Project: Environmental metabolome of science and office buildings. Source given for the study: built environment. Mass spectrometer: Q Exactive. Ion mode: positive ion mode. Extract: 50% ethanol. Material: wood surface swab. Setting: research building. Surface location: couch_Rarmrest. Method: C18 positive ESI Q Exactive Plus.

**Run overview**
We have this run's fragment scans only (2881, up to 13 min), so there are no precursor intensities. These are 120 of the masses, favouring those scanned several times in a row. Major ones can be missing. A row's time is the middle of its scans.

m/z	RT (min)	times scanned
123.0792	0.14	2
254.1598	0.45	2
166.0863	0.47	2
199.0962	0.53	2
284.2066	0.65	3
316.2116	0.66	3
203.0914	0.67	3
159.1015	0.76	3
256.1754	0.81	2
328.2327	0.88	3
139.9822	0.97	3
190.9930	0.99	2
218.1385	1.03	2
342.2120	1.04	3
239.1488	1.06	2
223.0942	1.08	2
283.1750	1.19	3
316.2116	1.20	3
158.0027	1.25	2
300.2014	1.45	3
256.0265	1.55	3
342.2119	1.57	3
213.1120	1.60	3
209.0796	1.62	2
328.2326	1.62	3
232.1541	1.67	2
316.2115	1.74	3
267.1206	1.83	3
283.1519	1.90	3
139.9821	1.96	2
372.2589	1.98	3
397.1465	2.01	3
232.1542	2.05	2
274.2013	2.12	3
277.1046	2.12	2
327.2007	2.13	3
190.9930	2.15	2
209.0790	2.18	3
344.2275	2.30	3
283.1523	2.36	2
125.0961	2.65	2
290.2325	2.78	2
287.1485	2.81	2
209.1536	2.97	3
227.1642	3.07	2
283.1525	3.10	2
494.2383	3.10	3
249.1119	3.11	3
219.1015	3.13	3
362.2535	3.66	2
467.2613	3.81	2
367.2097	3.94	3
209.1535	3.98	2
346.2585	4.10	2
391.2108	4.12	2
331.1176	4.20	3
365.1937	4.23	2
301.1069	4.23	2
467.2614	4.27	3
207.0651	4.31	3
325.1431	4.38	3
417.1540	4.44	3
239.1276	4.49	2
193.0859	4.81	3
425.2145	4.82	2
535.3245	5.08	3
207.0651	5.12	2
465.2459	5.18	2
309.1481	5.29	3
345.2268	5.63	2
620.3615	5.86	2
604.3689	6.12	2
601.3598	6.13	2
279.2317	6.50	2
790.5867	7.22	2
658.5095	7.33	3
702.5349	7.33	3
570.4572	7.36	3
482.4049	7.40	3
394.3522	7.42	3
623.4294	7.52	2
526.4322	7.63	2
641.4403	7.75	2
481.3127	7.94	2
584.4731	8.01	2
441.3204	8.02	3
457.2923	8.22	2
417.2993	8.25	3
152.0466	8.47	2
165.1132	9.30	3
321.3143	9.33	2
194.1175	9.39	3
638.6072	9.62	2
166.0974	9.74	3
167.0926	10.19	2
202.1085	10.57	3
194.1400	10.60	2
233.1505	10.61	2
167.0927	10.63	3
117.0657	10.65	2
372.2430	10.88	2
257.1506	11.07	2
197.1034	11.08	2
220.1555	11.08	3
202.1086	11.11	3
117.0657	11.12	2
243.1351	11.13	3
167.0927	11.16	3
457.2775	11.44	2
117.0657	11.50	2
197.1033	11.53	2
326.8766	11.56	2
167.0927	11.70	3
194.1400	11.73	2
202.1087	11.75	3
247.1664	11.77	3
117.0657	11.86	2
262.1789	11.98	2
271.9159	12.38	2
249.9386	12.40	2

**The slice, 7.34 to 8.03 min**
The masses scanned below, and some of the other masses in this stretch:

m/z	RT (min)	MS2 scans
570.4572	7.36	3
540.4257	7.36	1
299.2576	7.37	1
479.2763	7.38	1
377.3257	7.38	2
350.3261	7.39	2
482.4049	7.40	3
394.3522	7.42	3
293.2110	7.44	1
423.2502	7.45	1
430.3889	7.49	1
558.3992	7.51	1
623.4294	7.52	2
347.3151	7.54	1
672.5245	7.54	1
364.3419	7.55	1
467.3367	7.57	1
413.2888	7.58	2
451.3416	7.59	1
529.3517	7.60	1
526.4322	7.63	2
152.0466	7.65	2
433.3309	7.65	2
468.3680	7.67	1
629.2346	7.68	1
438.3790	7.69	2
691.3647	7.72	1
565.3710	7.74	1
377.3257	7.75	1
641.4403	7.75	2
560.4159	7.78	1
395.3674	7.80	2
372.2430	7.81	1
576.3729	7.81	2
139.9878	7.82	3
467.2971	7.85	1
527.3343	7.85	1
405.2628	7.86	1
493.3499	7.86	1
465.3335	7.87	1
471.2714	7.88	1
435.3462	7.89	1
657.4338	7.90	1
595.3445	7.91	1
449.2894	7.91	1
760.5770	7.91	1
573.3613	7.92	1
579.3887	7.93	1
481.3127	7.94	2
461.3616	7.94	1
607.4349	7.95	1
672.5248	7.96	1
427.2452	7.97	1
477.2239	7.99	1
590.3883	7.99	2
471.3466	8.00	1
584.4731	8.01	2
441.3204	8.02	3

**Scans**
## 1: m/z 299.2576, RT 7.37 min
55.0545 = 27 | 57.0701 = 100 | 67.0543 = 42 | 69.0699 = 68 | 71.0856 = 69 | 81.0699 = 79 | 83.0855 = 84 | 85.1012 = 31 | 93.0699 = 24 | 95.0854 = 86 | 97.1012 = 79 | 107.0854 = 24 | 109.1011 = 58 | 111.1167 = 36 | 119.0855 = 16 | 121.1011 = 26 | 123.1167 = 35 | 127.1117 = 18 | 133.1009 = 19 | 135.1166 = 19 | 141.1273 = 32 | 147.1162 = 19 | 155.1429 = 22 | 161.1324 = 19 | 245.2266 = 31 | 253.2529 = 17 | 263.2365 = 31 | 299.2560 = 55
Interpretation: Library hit: 9,10-Dihydroxystearic acid; C18H36O4; [M+H-H2O]+; CCCCCCCCC(O)C(O)CCCCCCCC(=O)O. Shorthand FA 18:0;O2. Chain, branch and double-bond positions are not determined. Class: Fatty Acyls.
Peak formulas, by exact mass:
- 55.0545: C4H7+
- 57.0701: C4H9+
- 67.0543: C5H7+
- 69.0699: C5H9+
- 71.0856: C5H11+
- 81.0699: C6H9+
- 83.0855: C6H11+
- 85.1012: C6H13+
- 95.0854: C7H11+
- 97.1012: C7H13+
- 109.1011: C8H13+ loss of C10H22O3
- 111.1167: C8H15+ loss of C10H20O3
- 123.1167: C9H15+ loss of C9H20O3
- 133.1009: C10H13+
- 141.1273: C9H17O+ loss of C9H18O2
- 147.1162: C11H15+
- 155.1429: C10H19O+ loss of C8H16O2
- 245.2266: C18H29+ loss of 3 H2O
- 253.2529: C17H33O+ loss of CH2O2
- 263.2365: C18H31O+ loss of 2 H2O
- 299.2560: precursor

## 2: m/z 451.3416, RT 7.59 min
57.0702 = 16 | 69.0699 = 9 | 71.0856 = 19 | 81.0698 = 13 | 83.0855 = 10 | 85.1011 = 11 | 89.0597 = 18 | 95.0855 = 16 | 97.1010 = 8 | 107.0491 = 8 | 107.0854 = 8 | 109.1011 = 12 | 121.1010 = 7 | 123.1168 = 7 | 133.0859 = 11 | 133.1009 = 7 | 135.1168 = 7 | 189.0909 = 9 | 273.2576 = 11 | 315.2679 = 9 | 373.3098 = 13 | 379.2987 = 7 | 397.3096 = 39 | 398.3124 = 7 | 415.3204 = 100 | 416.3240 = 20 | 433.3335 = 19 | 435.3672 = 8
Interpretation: Ion formula C27H47O5+; adduct and structure open. Confidence 0.99.
Peak formulas, by exact mass:
- 57.0702: C4H9+
- 69.0699: C5H9+
- 71.0856: C5H11+
- 81.0698: C6H9+
- 83.0855: C6H11+
- 85.1011: C6H13+
- 95.0855: C7H11+
- 97.1010: C7H13+
- 107.0491: C7H7O+
- 107.0854: C8H11+
- 109.1011: C8H13+
- 121.1010: C9H13+
- 123.1168: C9H15+
- 133.1009: C10H13+
- 135.1168: C10H15+
- 189.0909: C12H13O2+
- 273.2576: C20H33+ loss of C7H14O5
- 315.2679: C22H35O+ loss of C5H12O4
- 373.3098: C25H41O2+ loss of C2H6O3
- 379.2987: C27H39O+
- 397.3096: C27H41O2+ loss of 3 H2O
- 415.3204: C27H43O3+ loss of 2 H2O

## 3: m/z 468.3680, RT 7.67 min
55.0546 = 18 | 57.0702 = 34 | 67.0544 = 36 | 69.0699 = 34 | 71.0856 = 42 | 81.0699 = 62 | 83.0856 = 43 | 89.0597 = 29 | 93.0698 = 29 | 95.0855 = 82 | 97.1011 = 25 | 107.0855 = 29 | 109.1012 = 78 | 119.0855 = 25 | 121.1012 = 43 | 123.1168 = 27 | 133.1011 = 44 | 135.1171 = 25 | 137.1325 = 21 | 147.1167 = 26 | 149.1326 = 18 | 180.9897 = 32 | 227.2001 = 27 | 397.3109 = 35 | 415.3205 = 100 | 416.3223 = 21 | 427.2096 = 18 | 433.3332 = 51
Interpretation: Likely formula C27H46O5 ([M+NH4]+, ion C27H50NO5+). Confidence 0.95.
Peak formulas, by exact mass:
- 55.0546: C4H7+
- 57.0702: C4H9+
- 67.0544: C5H7+
- 69.0699: C5H9+
- 71.0856: C5H11+
- 81.0699: C6H9+
- 83.0856: C6H11+
- 93.0698: C7H9+
- 95.0855: C7H11+
- 97.1011: C7H13+
- 107.0855: C8H11+
- 109.1012: C8H13+
- 119.0855: C9H11+
- 121.1012: C9H13+
- 123.1168: C9H15+
- 133.1011: C10H13+
- 135.1171: C10H15+
- 137.1325: C10H17+
- 147.1167: C11H15+
- 149.1326: C11H17+
- 227.2001: C14H27O2+
- 397.3109: C27H41O2+
- 415.3205: C27H43O3+ loss of 2 H2O + NH3

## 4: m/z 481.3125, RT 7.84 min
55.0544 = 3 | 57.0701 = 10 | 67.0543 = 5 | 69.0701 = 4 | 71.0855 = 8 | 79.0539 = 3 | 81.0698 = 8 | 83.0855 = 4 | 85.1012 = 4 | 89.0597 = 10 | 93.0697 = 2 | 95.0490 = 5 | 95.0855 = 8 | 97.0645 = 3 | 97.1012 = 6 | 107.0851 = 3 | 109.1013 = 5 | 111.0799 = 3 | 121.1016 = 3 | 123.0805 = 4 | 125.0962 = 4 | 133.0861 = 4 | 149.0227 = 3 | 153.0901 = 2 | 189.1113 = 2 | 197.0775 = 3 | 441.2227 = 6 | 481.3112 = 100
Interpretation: Ion formula probably C25H46NaO7+. Confidence 0.77.
Peak formulas, by exact mass:
- 55.0544: C4H7+
- 57.0701: C4H9+
- 67.0543: C5H7+
- 69.0701: C5H9+
- 71.0855: C5H11+
- 79.0539: C6H7+
- 81.0698: C6H9+
- 83.0855: C6H11+
- 85.1012: C6H13+
- 93.0697: C7H9+
- 95.0490: C6H7O+
- 95.0855: C7H11+
- 97.0645: C6H9O+
- 97.1012: C7H13+
- 107.0851: C8H11+
- 109.1013: C8H13+
- 111.0799: C7H11O+
- 121.1016: C9H13+
- 123.0805: C8H11O+
- 125.0962: C8H13O+
- 149.0227: C8H5O3+
- 153.0901: C9H13O2+
- 189.1113: C9H17O4+
- 197.0775: C8H14NaO4+
- 481.3112: precursor

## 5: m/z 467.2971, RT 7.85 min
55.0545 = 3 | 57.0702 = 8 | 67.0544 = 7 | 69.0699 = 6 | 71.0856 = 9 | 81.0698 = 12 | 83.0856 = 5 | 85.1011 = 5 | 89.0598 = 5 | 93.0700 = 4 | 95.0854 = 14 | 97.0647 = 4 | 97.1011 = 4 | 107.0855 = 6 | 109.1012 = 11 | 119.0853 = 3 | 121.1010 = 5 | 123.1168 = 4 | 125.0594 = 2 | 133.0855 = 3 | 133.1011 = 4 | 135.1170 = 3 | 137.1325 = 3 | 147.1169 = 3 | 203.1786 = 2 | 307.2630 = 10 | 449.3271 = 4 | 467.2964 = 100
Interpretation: Ranked ion formulas (unconfirmed): C24H44NaO7+, score 0.19. Fragments with one fitting formula: 147.1169 C11H15+, 137.1325 C10H17+, 135.1170 C10H15+, 133.1011 C10H13+, 133.0855 C6H13O3+, 125.0594 C7H9O2+, 123.1168 C9H15+, 121.1010 C9H13+, 119.0853 C9H11+, 109.1012 C8H13+, 107.0855 C8H11+, 97.1011 C7H13+, 97.0647 C6H9O+, 95.0854 C7H11+, 93.0700 C7H9+, 89.0598 C4H9O2+, 85.1011 C6H13+, 83.0856 C6H11+, 81.0698 C6H9+, 71.0856 C5H11+, 69.0699 C5H9+, 67.0544 C5H7+, 57.0702 C4H9+, 55.0545 C4H7+. Commonly read as 133.0855 (polyethylene glycol unit), 89.0598 (polyethylene glycol unit), though other structures fit.

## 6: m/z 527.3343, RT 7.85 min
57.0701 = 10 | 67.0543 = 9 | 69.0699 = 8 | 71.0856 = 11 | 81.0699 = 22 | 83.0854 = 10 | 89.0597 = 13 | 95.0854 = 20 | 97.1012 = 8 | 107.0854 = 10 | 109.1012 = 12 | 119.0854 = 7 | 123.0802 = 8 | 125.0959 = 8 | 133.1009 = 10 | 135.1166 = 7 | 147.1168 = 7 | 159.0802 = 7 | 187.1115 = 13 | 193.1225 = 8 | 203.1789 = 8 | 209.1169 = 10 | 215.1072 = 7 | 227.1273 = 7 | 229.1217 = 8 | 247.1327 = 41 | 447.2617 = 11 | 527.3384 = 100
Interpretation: Ion formula probably C32H47O6+. Confidence 0.63.
Peak formulas, by exact mass:
- 57.0701: C4H9+
- 67.0543: C5H7+
- 69.0699: C5H9+
- 71.0856: C5H11+
- 81.0699: C6H9+
- 83.0854: C6H11+
- 95.0854: C7H11+
- 97.1012: C7H13+
- 107.0854: C8H11+
- 109.1012: C8H13+
- 119.0854: C9H11+
- 123.0802: C8H11O+
- 125.0959: C8H13O+
- 133.1009: C10H13+
- 135.1166: C10H15+
- 147.1168: C11H15+
- 159.0802: C11H11O+
- 187.1115: C13H15O+
- 193.1225: C12H17O2+
- 203.1789: C15H23+
- 209.1169: C12H17O3+
- 215.1072: C14H15O2+
- 227.1273: C12H19O4+
- 229.1217: C15H17O2+
- 247.1327: C15H19O3+
- 527.3384: precursor

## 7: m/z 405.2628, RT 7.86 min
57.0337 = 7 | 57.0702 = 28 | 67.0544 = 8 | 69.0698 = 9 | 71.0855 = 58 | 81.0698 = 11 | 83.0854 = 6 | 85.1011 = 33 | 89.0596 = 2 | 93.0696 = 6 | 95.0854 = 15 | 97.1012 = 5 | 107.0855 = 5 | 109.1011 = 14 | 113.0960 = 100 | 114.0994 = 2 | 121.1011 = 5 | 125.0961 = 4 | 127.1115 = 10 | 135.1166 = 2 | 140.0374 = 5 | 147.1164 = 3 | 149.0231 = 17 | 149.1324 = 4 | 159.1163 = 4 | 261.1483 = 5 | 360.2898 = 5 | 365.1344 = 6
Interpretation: Ion formula probably C24H37O5+. Confidence 0.68.
Peak formulas, by exact mass:
- 57.0337: C3H5O+
- 57.0702: C4H9+
- 67.0544: C5H7+
- 69.0698: C5H9+
- 71.0855: C5H11+
- 81.0698: C6H9+
- 83.0854: C6H11+
- 85.1011: C6H13+
- 93.0696: C7H9+
- 95.0854: C7H11+
- 97.1012: C7H13+
- 107.0855: C8H11+
- 109.1011: C8H13+
- 113.0960: C7H13O+
- 121.1011: C9H13+
- 125.0961: C8H13O+
- 127.1115: C8H15O+
- 149.0231: C8H5O3+
- 149.1324: C11H17+
- 159.1163: C12H15+
- 261.1483: C16H21O3+ loss of C8H16O2

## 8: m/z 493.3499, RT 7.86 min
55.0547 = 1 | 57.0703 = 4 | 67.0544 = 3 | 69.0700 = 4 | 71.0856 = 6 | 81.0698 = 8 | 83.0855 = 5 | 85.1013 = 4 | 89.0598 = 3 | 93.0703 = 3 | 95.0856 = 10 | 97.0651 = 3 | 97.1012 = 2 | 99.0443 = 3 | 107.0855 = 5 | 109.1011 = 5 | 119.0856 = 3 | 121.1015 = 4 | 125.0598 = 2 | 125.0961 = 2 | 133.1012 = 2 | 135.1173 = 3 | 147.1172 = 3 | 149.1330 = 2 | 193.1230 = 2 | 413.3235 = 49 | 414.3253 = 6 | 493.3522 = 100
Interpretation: Ranked ion formulas (unconfirmed): C27H50NaO6+, score 0.08. Fragments with one fitting formula: 147.1172 C11H15+, 121.1015 C9H13+, 119.0856 C9H11+, 109.1011 C8H13+, 107.0855 C8H11+, 99.0443 C5H7O2+, 97.1012 C7H13+, 97.0651 C6H9O+, 95.0856 C7H11+, 93.0703 C7H9+, 89.0598 C4H9O2+, 85.1013 C6H13+, 83.0855 C6H11+, 81.0698 C6H9+, 71.0856 C5H11+, 69.0700 C5H9+, 67.0544 C5H7+, 57.0703 C4H9+.

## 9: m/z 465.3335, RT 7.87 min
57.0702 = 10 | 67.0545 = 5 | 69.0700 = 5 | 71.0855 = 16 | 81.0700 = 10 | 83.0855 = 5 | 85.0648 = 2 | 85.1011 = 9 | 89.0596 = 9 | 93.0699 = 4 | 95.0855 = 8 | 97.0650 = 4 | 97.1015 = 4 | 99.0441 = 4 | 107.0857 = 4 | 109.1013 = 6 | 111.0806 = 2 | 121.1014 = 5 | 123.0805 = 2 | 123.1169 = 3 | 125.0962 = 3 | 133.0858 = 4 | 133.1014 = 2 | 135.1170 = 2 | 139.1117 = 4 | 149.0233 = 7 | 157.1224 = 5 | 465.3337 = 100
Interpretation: Likely formula C29H46O3 ([M+Na]+, ion C29H46NaO3+). Confidence 0.73.
Ranked candidates for C29H46O3 [M+Na]+:
- Testosterone decanoate, CCCCCCCCCC(=O)OC1CCC2C3CCC4=CC(=O)CCC4(C)C3CCC12C: 9%
- 7-dehydroporiferasterol peroxide, CCC(C=CC(C)C1CCC2C1(C)CCC1C23C=CC2(CC(O)CCC12C)OO3)C(C)C: 4%
- none of these: 87%
Peak formulas, by exact mass:
- 57.0702: C4H9+
- 67.0545: C5H7+
- 69.0700: C5H9+
- 71.0855: C5H11+
- 81.0700: C6H9+
- 83.0855: C6H11+
- 85.0648: C5H9O+
- 85.1011: C6H13+
- 93.0699: C7H9+
- 95.0855: C7H11+
- 97.0650: C6H9O+
- 97.1015: C7H13+
- 99.0441: C5H7O2+
- 107.0857: C8H11+
- 109.1013: C8H13+
- 111.0806: C7H11O+
- 121.1014: C9H13+
- 123.0805: C8H11O+
- 123.1169: C9H15+
- 125.0962: C8H13O+
- 133.1014: C10H13+
- 135.1170: C10H15+
- 139.1117: C9H15O+
- 149.0233: C8H5O3+
- 157.1224: C9H17O2+
- 465.3337: precursor

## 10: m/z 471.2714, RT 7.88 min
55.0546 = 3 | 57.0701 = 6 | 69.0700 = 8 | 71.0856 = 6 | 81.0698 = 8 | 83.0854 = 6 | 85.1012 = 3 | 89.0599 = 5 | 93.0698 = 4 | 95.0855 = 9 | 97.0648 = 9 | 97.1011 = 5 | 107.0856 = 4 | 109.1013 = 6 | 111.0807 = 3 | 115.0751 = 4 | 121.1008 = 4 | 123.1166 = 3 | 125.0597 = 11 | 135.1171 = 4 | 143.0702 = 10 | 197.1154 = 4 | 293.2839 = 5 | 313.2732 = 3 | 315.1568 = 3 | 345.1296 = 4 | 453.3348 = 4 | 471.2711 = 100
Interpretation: Tentatively the lipid LPG 15:0 (C21H43O9P, [M+H]+). This spectrum alone may not be enough to confirm it. Confidence 0.58.
Peak formulas, by exact mass:
- 55.0546: C4H7+
- 57.0701: C4H9+
- 69.0700: C5H9+
- 71.0856: C5H11+
- 81.0698: C6H9+
- 83.0854: C6H11+
- 85.1012: C6H13+
- 89.0599: C4H9O2+
- 93.0698: C7H9+
- 95.0855: C7H11+
- 97.0648: C6H9O+
- 97.1011: C7H13+
- 107.0856: C8H11+
- 109.1013: C8H13+
- 111.0807: C7H11O+
- 115.0751: C6H11O2+
- 121.1008: C9H13+
- 123.1166: C9H15+
- 125.0597: C7H9O2+
- 135.1171: C10H15+
- 143.0702: C7H11O3+
- 293.2839: C20H37O+
- 313.2732: C19H37O3+ loss of C2H7O6P
- 315.1568: C12H28O7P+ loss of C9H16O2
- 345.1296: C12H26O9P+ loss of C9H18
- 471.2711: precursor

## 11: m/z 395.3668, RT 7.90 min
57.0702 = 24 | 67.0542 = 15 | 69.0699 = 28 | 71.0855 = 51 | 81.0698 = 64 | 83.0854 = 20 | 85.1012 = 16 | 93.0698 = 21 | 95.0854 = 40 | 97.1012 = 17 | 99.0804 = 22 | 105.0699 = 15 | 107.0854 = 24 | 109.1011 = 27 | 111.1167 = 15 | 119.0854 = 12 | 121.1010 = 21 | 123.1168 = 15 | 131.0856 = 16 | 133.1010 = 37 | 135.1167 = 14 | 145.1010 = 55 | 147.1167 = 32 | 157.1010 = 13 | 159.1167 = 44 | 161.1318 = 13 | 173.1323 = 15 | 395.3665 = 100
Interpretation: Likely formula C29H50O2 ([M+H-2H2O]+, ion C29H47+). Confidence 0.86. Class: Steroids and steroid derivatives.
Peak formulas, by exact mass:
- 57.0702: C4H9+
- 67.0542: C5H7+
- 69.0699: C5H9+
- 71.0855: C5H11+
- 81.0698: C6H9+
- 83.0854: C6H11+
- 85.1012: C6H13+
- 93.0698: C7H9+
- 95.0854: C7H11+
- 97.1012: C7H13+
- 105.0699: C8H9+
- 107.0854: C8H11+
- 109.1011: C8H13+
- 111.1167: C8H15+
- 119.0854: C9H11+
- 121.1010: C9H13+
- 123.1168: C9H15+
- 131.0856: C10H11+
- 133.1010: C10H13+
- 135.1167: C10H15+
- 145.1010: C11H13+
- 147.1167: C11H15+
- 157.1010: C12H13+
- 159.1167: C12H15+
- 161.1318: C12H17+
- 173.1323: C13H17+
- 395.3665: precursor

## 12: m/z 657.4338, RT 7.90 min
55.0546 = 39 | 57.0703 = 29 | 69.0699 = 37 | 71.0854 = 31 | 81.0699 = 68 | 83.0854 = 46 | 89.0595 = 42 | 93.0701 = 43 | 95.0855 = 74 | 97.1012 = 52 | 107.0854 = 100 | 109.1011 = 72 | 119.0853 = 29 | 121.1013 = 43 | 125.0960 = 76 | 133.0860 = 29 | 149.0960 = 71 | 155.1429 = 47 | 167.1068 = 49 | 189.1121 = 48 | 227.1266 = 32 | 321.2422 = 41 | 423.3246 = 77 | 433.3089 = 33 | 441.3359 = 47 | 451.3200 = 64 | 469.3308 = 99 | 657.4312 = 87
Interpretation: Ranked ion formulas (unconfirmed): C37H62NaO8+, score 0.23; C39H61O8+, score 0.15. Fragments with one fitting formula: 167.1068 C10H15O2+, 155.1429 C10H19O+, 149.0960 C10H13O+, 133.0860 C6H13O3+, 125.0960 C8H13O+, 121.1013 C9H13+, 119.0853 C9H11+, 109.1011 C8H13+, 107.0854 C8H11+, 97.1012 C7H13+, 95.0855 C7H11+, 93.0701 C7H9+, 89.0595 C4H9O2+, 83.0854 C6H11+, 81.0699 C6H9+, 71.0854 C5H11+, 69.0699 C5H9+, 57.0703 C4H9+, 55.0546 C4H7+. Commonly read as 133.0860 (polyethylene glycol unit), 89.0595 (polyethylene glycol unit), though other structures fit.

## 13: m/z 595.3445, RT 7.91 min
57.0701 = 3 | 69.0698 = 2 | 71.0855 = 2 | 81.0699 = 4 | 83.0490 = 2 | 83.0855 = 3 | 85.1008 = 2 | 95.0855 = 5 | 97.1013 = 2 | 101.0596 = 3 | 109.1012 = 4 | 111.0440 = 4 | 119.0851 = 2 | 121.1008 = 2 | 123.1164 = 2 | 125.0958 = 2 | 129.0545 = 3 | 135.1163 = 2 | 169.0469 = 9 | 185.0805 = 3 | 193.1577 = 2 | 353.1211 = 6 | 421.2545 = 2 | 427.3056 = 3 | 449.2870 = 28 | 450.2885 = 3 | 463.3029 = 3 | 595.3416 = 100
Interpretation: Ion formula probably C30H52NaO10+.
Peak formulas, by exact mass:
- 57.0701: C4H9+
- 69.0698: C5H9+
- 71.0855: C5H11+
- 81.0699: C6H9+
- 83.0490: C5H7O+
- 83.0855: C6H11+
- 85.1008: C6H13+
- 95.0855: C7H11+
- 97.1013: C7H13+
- 101.0596: C5H9O2+
- 109.1012: C8H13+
- 111.0440: C6H7O2+
- 119.0851: C9H11+
- 121.1008: C9H13+
- 123.1164: C9H15+
- 125.0958: C8H13O+
- 129.0545: C6H9O3+
- 135.1163: C10H15+
- 169.0469: C6H10NaO4+
- 185.0805: C9H13O4+
- 193.1577: C13H21O+
- 353.1211: C15H22NaO8+
- 421.2545: C22H38NaO6+ loss of C8H14O4
- 427.3056: C24H43O6+ loss of C6H9NaO4
- 449.2870: C24H42NaO6+ loss of C6H10O4
- 463.3029: C25H44NaO6+ loss of C5H8O4
- 595.3416: precursor

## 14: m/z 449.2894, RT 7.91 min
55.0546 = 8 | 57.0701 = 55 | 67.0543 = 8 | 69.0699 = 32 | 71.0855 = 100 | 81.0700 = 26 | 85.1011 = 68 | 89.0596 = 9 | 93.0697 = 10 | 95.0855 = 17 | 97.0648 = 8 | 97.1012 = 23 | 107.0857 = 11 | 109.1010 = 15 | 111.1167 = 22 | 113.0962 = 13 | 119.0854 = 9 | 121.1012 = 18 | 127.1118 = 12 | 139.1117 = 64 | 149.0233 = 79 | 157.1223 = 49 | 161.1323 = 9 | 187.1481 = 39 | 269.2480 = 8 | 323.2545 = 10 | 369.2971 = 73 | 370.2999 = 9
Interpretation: Fragments with one fitting formula: 161.1323 C12H17+, 157.1223 C9H17O2+, 139.1117 C9H15O+, 127.1118 C8H15O+, 121.1012 C9H13+, 119.0854 C9H11+, 113.0962 C7H13O+, 111.1167 C8H15+, 109.1010 C8H13+, 107.0857 C8H11+, 97.1012 C7H13+, 97.0648 C6H9O+, 95.0855 C7H11+, 93.0697 C7H9+, 89.0596 C4H9O2+, 85.1011 C6H13+, 81.0700 C6H9+, 71.0855 C5H11+, 69.0699 C5H9+, 67.0543 C5H7+, 57.0701 C4H9+, 55.0546 C4H7+.

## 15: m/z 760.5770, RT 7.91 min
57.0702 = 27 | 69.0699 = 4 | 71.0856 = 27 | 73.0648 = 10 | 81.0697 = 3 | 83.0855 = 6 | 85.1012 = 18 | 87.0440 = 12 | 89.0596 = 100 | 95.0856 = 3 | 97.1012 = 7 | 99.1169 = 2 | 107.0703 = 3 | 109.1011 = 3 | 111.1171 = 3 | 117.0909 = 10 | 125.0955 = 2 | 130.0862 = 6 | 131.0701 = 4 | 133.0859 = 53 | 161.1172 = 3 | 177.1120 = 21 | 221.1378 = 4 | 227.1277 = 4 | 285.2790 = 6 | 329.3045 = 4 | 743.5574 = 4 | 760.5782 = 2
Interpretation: Tentatively CCCCCCCCCCCCCCOCCOCCOCCOCCOCCOCCOCCOCCOCCOCCOCCOCCO or a related isomer (C38H78O13, [M+NH4]+). Confidence 0.52. Class: Organooxygen compounds.
Peak formulas, by exact mass:
- 57.0702: C4H9+
- 69.0699: C5H9+
- 71.0856: C5H11+
- 73.0648: C4H9O+
- 83.0855: C6H11+
- 85.1012: C6H13+
- 87.0440: C4H7O2+
- 89.0596: C4H9O2+
- 97.1012: C7H13+
- 117.0909: C6H13O2+
- 133.0859: C6H13O3+
- 177.1120: C8H17O4+
- 285.2790: C18H37O2+
- 329.3045: C20H41O3+
- 760.5782: precursor

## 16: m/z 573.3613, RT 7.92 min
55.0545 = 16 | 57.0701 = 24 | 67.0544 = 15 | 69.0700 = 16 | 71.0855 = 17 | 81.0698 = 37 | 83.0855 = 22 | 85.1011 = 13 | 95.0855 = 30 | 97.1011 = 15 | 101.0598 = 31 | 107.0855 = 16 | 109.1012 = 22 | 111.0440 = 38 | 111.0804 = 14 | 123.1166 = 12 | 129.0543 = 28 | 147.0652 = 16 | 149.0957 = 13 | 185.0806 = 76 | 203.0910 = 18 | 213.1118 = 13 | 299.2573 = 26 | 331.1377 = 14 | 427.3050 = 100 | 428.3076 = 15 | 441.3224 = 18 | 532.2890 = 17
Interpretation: Ranked ion formulas (unconfirmed): C30H53O10+, score 0.25. Losses from the precursor: C6H10O4 to 427.3050. Fragments with one fitting formula: 149.0957 C10H13O+, 147.0652 C6H11O4+, 129.0543 C6H9O3+, 123.1166 C9H15+, 111.0804 C7H11O+, 111.0440 C6H7O2+, 109.1012 C8H13+, 107.0855 C8H11+, 101.0598 C5H9O2+, 97.1011 C7H13+, 95.0855 C7H11+, 85.1011 C6H13+, 83.0855 C6H11+, 81.0698 C6H9+, 71.0855 C5H11+, 69.0700 C5H9+, 67.0544 C5H7+, 57.0701 C4H9+, 55.0545 C4H7+.

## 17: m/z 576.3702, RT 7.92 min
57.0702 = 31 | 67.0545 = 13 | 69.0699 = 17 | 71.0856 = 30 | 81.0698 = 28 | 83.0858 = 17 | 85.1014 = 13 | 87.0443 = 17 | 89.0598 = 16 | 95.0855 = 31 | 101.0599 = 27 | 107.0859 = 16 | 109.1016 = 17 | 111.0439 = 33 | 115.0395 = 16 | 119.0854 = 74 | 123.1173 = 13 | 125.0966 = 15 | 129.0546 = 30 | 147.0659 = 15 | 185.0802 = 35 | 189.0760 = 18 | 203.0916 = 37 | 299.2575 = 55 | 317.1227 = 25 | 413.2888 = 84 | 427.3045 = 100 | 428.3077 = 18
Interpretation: Fragments with one fitting formula: 129.0546 C6H9O3+, 125.0966 C8H13O+, 123.1173 C9H15+, 119.0854 C9H11+, 115.0395 C5H7O3+, 111.0439 C6H7O2+, 109.1016 C8H13+, 107.0859 C8H11+, 101.0599 C5H9O2+, 95.0855 C7H11+, 89.0598 C4H9O2+, 87.0443 C4H7O2+, 85.1014 C6H13+, 83.0858 C6H11+, 81.0698 C6H9+, 71.0856 C5H11+, 69.0699 C5H9+, 67.0545 C5H7+, 57.0702 C4H9+. Commonly read as 89.0598 (polyethylene glycol unit), though other structures fit.

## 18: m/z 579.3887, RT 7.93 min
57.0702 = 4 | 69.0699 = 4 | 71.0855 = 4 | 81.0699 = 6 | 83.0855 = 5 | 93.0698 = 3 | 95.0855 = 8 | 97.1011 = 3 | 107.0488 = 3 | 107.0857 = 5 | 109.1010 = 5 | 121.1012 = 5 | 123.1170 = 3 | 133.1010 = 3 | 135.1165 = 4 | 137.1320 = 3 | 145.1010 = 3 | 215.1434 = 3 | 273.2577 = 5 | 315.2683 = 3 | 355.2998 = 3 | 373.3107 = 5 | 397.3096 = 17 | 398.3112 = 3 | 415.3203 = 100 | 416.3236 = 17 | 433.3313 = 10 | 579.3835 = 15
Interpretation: Likely formula C33H54O8 ([M+H]+, ion C33H55O8+). Confidence 0.78.
Peak formulas, by exact mass:
- 57.0702: C4H9+
- 81.0699: C6H9+
- 83.0855: C6H11+
- 95.0855: C7H11+
- 107.0857: C8H11+
- 109.1010: C8H13+
- 121.1012: C9H13+
- 273.2577: C20H33+
- 373.3107: C25H41O2+
- 397.3096: C27H41O2+ loss of C6H14O6
- 415.3203: C27H43O3+ loss of C6H12O5
- 433.3313: C27H45O4+ loss of C6H10O4
- 579.3835: precursor

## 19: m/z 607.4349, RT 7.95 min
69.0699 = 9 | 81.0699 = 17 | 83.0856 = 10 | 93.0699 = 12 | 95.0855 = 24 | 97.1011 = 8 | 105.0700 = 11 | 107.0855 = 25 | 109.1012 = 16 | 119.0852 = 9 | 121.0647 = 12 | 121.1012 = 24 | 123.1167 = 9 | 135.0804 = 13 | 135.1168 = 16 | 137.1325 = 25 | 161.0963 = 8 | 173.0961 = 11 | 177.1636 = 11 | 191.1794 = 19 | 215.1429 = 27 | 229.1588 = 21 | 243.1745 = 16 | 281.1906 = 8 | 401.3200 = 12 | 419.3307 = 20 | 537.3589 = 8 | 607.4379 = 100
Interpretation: Ion formula probably C39H59O5+. Another ion of the same compound would help confirm this. Confidence 0.78.
Peak formulas, by exact mass:
- 69.0699: C5H9+
- 81.0699: C6H9+
- 83.0856: C6H11+
- 93.0699: C7H9+
- 95.0855: C7H11+
- 97.1011: C7H13+
- 105.0700: C8H9+
- 107.0855: C8H11+
- 109.1012: C8H13+
- 119.0852: C9H11+
- 121.0647: C8H9O+
- 121.1012: C9H13+
- 123.1167: C9H15+
- 135.0804: C9H11O+
- 135.1168: C10H15+
- 137.1325: C10H17+
- 161.0963: C11H13O+
- 173.0961: C12H13O+
- 177.1636: C13H21+
- 191.1794: C14H23+
- 215.1429: C15H19O+
- 229.1588: C16H21O+
- 243.1745: C17H23O+
- 281.1906: C20H25O+
- 401.3200: C30H41+
- 419.3307: C30H43O+ loss of C9H16O4
- 537.3589: C34H49O5+ loss of C5H10
- 607.4379: precursor

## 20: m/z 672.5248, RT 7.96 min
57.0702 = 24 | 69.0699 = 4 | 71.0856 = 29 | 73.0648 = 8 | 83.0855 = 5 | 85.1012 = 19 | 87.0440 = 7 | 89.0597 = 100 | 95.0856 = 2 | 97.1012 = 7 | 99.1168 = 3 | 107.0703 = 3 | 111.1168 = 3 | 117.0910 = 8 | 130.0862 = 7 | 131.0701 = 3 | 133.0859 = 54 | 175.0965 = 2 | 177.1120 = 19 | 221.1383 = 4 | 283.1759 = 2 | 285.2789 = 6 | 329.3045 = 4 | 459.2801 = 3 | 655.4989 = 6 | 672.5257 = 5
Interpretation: Tentatively CCCCCCCCCCCCCCOCCOCCOCCOCCOCCOCCOCCOCCOCCOCCO or a related isomer (C34H70O11, [M+NH4]+). Confidence 0.58. Class: Organooxygen compounds.
Peak formulas, by exact mass:
- 57.0702: C4H9+
- 69.0699: C5H9+
- 71.0856: C5H11+
- 73.0648: C4H9O+
- 83.0855: C6H11+
- 85.1012: C6H13+
- 87.0440: C4H7O2+
- 89.0597: C4H9O2+
- 97.1012: C7H13+
- 117.0910: C6H13O2+
- 133.0859: C6H13O3+
- 177.1120: C8H17O4+
- 285.2789: C18H37O2+
- 655.4989: C34H71O11+ loss of NH3
- 672.5257: precursor

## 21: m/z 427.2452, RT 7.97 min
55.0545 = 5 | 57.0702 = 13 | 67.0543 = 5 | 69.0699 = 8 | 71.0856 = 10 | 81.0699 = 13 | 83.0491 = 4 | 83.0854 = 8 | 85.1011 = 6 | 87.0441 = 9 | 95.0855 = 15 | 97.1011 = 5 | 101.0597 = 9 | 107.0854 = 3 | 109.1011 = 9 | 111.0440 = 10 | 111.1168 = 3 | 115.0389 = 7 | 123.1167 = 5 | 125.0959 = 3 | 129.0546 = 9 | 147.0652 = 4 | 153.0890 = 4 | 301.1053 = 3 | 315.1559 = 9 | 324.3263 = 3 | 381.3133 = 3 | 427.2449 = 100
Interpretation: Likely formula C24H36O5 ([M+Na]+, ion C24H36NaO5+). Confidence 0.90. Class: Benzene and substituted derivatives. This scan alone may not settle the call.
Ranked candidates for C24H36O5 [M+Na]+:
- CCCCC(CC)COC(=O)c1ccccc1C(=O)OCC(CC)CCC(C)=O (in silico): 7%
- 2-O-octanoyl 1-O-octyl benzene-1,2-dicarboxylate, CCCCCCCCOC(=O)c1ccccc1C(=O)OC(=O)CCCCCCC: 4%
- none of these: 89%
Peak formulas, by exact mass:
- 55.0545: C4H7+
- 57.0702: C4H9+
- 67.0543: C5H7+
- 69.0699: C5H9+
- 71.0856: C5H11+
- 81.0699: C6H9+
- 83.0491: C5H7O+
- 83.0854: C6H11+
- 85.1011: C6H13+
- 87.0441: C4H7O2+
- 95.0855: C7H11+
- 97.1011: C7H13+
- 101.0597: C5H9O2+
- 107.0854: C8H11+
- 109.1011: C8H13+
- 111.0440: C6H7O2+
- 111.1168: C8H15+
- 115.0389: C5H7O3+
- 123.1167: C9H15+
- 125.0959: C8H13O+
- 129.0546: C6H9O3+
- 147.0652: C6H11O4+
- 153.0890: C7H14NaO2+
- 301.1053: C15H18NaO5+ loss of C9H18
- 315.1559: C17H24NaO4+ loss of C7H12O
- 427.2449: precursor

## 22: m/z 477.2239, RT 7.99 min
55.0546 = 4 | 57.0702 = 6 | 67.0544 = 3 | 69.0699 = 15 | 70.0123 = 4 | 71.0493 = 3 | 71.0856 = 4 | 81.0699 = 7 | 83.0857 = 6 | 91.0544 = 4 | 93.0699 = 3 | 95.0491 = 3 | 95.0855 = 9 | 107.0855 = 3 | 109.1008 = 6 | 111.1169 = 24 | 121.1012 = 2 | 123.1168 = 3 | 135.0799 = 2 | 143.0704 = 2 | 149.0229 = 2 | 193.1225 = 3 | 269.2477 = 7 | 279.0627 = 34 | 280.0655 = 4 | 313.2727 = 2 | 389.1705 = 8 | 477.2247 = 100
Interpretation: Tentatively CC(C)C(=O)OCC(C)(C)C(OC(=O)c1ccccc1C(=O)OCc1ccccc1)C(C)C or a related isomer (C27H34O6, [M+Na]+). This scan alone may not settle the call. Confidence 0.65.
Peak formulas, by exact mass:
- 55.0546: C4H7+
- 57.0702: C4H9+
- 67.0544: C5H7+
- 69.0699: C5H9+
- 71.0493: C4H7O+
- 71.0856: C5H11+
- 81.0699: C6H9+
- 83.0857: C6H11+
- 91.0544: C7H7+
- 93.0699: C7H9+
- 95.0491: C6H7O+
- 95.0855: C7H11+
- 107.0855: C8H11+
- 109.1008: C8H13+
- 111.1169: C8H15+
- 121.1012: C9H13+
- 123.1168: C9H15+
- 135.0799: C9H11O+
- 143.0704: C7H11O3+
- 149.0229: C8H5O3+
- 193.1225: C12H17O2+
- 279.0627: C15H12NaO4+ loss of C12H22O2
- 477.2247: precursor

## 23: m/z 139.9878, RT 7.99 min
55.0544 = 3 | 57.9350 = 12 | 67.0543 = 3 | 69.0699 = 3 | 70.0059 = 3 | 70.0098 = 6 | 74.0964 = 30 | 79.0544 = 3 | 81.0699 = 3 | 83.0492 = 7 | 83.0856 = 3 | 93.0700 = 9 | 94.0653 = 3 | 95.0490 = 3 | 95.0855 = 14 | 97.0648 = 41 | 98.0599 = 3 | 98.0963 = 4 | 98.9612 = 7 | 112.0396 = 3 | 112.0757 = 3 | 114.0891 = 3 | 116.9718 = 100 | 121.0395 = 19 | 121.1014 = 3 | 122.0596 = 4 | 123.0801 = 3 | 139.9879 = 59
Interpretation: Reads as inorganic or metal-containing ion. This scan alone may not settle the call. Confidence 0.78.

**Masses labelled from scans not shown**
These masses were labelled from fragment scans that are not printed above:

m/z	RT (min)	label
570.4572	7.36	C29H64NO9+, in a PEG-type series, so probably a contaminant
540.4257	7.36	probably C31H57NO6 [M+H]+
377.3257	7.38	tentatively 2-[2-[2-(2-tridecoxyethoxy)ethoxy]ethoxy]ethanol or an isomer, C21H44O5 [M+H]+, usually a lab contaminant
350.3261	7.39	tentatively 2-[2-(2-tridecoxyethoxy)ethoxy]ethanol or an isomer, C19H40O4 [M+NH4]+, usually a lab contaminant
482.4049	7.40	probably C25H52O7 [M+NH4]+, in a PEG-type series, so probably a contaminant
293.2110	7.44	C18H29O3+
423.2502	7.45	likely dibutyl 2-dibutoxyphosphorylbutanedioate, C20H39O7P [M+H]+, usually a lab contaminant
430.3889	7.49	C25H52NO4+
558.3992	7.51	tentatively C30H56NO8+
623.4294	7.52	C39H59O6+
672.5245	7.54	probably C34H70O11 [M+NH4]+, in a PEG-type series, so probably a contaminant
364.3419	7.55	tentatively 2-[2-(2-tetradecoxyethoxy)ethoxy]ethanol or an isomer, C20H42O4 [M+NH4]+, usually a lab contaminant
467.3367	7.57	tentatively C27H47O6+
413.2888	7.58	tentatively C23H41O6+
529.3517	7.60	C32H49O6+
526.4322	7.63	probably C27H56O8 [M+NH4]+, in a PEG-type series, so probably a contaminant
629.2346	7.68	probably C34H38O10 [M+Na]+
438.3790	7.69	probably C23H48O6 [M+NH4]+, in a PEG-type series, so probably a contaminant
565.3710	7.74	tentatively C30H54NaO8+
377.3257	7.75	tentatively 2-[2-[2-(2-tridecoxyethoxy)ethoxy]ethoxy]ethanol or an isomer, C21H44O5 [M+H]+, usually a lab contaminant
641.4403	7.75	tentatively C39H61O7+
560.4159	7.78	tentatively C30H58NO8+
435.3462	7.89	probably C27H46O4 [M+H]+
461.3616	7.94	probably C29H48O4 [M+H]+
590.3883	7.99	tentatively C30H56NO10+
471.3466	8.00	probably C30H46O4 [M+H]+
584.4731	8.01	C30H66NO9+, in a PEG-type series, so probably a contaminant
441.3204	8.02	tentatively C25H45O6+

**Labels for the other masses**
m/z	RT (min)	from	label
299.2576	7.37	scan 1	putatively 9,10-Dihydroxystearic acid or an isomer, C18H36O4 [M+H-H2O]+
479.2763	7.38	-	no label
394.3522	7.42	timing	probably [M+NH4]+ of the molecule that gives 377.3257 (C21H44O5), usually a lab contaminant
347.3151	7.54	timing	probably [M+H]+ of the molecule that gives 364.3419 (tentatively 2-[2-(2-tetradecoxyethoxy)ethoxy]ethanol or an isomer), usually a lab contaminant
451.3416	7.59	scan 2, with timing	probably [M+H]+ of the molecule that gives 468.3680 (C27H46O5)
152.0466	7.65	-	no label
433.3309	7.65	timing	probably [M+H-H2O]+ of the molecule that gives 468.3680 (C27H46O5)
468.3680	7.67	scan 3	probably C27H46O5 [M+NH4]+
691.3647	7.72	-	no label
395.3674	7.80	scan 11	probably C29H50O2 [M+H-2H2O]+
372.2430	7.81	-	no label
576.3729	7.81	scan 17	no label
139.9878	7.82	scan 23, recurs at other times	probably an inorganic or metal-containing ion (perhaps background, or a peak's tail)
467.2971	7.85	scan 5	no label
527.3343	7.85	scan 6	tentatively C32H47O6+
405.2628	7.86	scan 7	tentatively C24H37O5+
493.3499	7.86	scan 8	no label
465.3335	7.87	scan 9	probably C29H46O3 [M+Na]+
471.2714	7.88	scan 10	tentatively LPG 15:0, C21H43O9P [M+H]+
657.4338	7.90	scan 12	no label
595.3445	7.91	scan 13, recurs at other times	tentatively C30H52NaO10+ (perhaps background, or a peak's tail)
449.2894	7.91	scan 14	no label
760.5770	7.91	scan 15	tentatively CCCCCCCCCCCCCCOCCOCCOCCOCCOCCOCCOCCOCCOCCOCCOCCOCCO or an isomer, C38H78O13 [M+NH4]+, usually a lab contaminant
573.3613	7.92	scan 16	no label
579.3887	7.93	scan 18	probably C33H54O8 [M+H]+
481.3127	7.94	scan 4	tentatively C25H46NaO7+
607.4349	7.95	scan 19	tentatively C39H59O5+
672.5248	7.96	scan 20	tentatively CCCCCCCCCCCCCCOCCOCCOCCOCCOCCOCCOCCOCCOCCOCCO or an isomer, C34H70O11 [M+NH4]+, usually a lab contaminant
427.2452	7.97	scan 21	probably C24H36O5 [M+Na]+
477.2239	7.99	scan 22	tentatively CC(C)C(=O)OCC(C)(C)C(OC(=O)c1ccccc1C(=O)OCc1ccccc1)C(C)C or an isomer, C27H34O6 [M+Na]+, usually a lab contaminant

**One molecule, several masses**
- At 7.38 min, 2 masses probably come from one molecule, tentatively 2-[2-[2-(2-tridecoxyethoxy)ethoxy]ethoxy]ethanol or an isomer (C21H44O5), usually a lab contaminant: 377.3257 [M+H]+ and 394.3522 [M+NH4]+.
- At 7.55 min, 2 masses probably come from one molecule, tentatively 2-[2-(2-tetradecoxyethoxy)ethoxy]ethanol or an isomer (C20H42O4), usually a lab contaminant: 364.3419 [M+NH4]+ and 347.3151 [M+H]+.
- At 7.67 min, 3 masses probably come from one molecule, C27H46O5: 468.3680 [M+NH4]+, 451.3416 [M+H]+ and 433.3309 [M+H-H2O]+.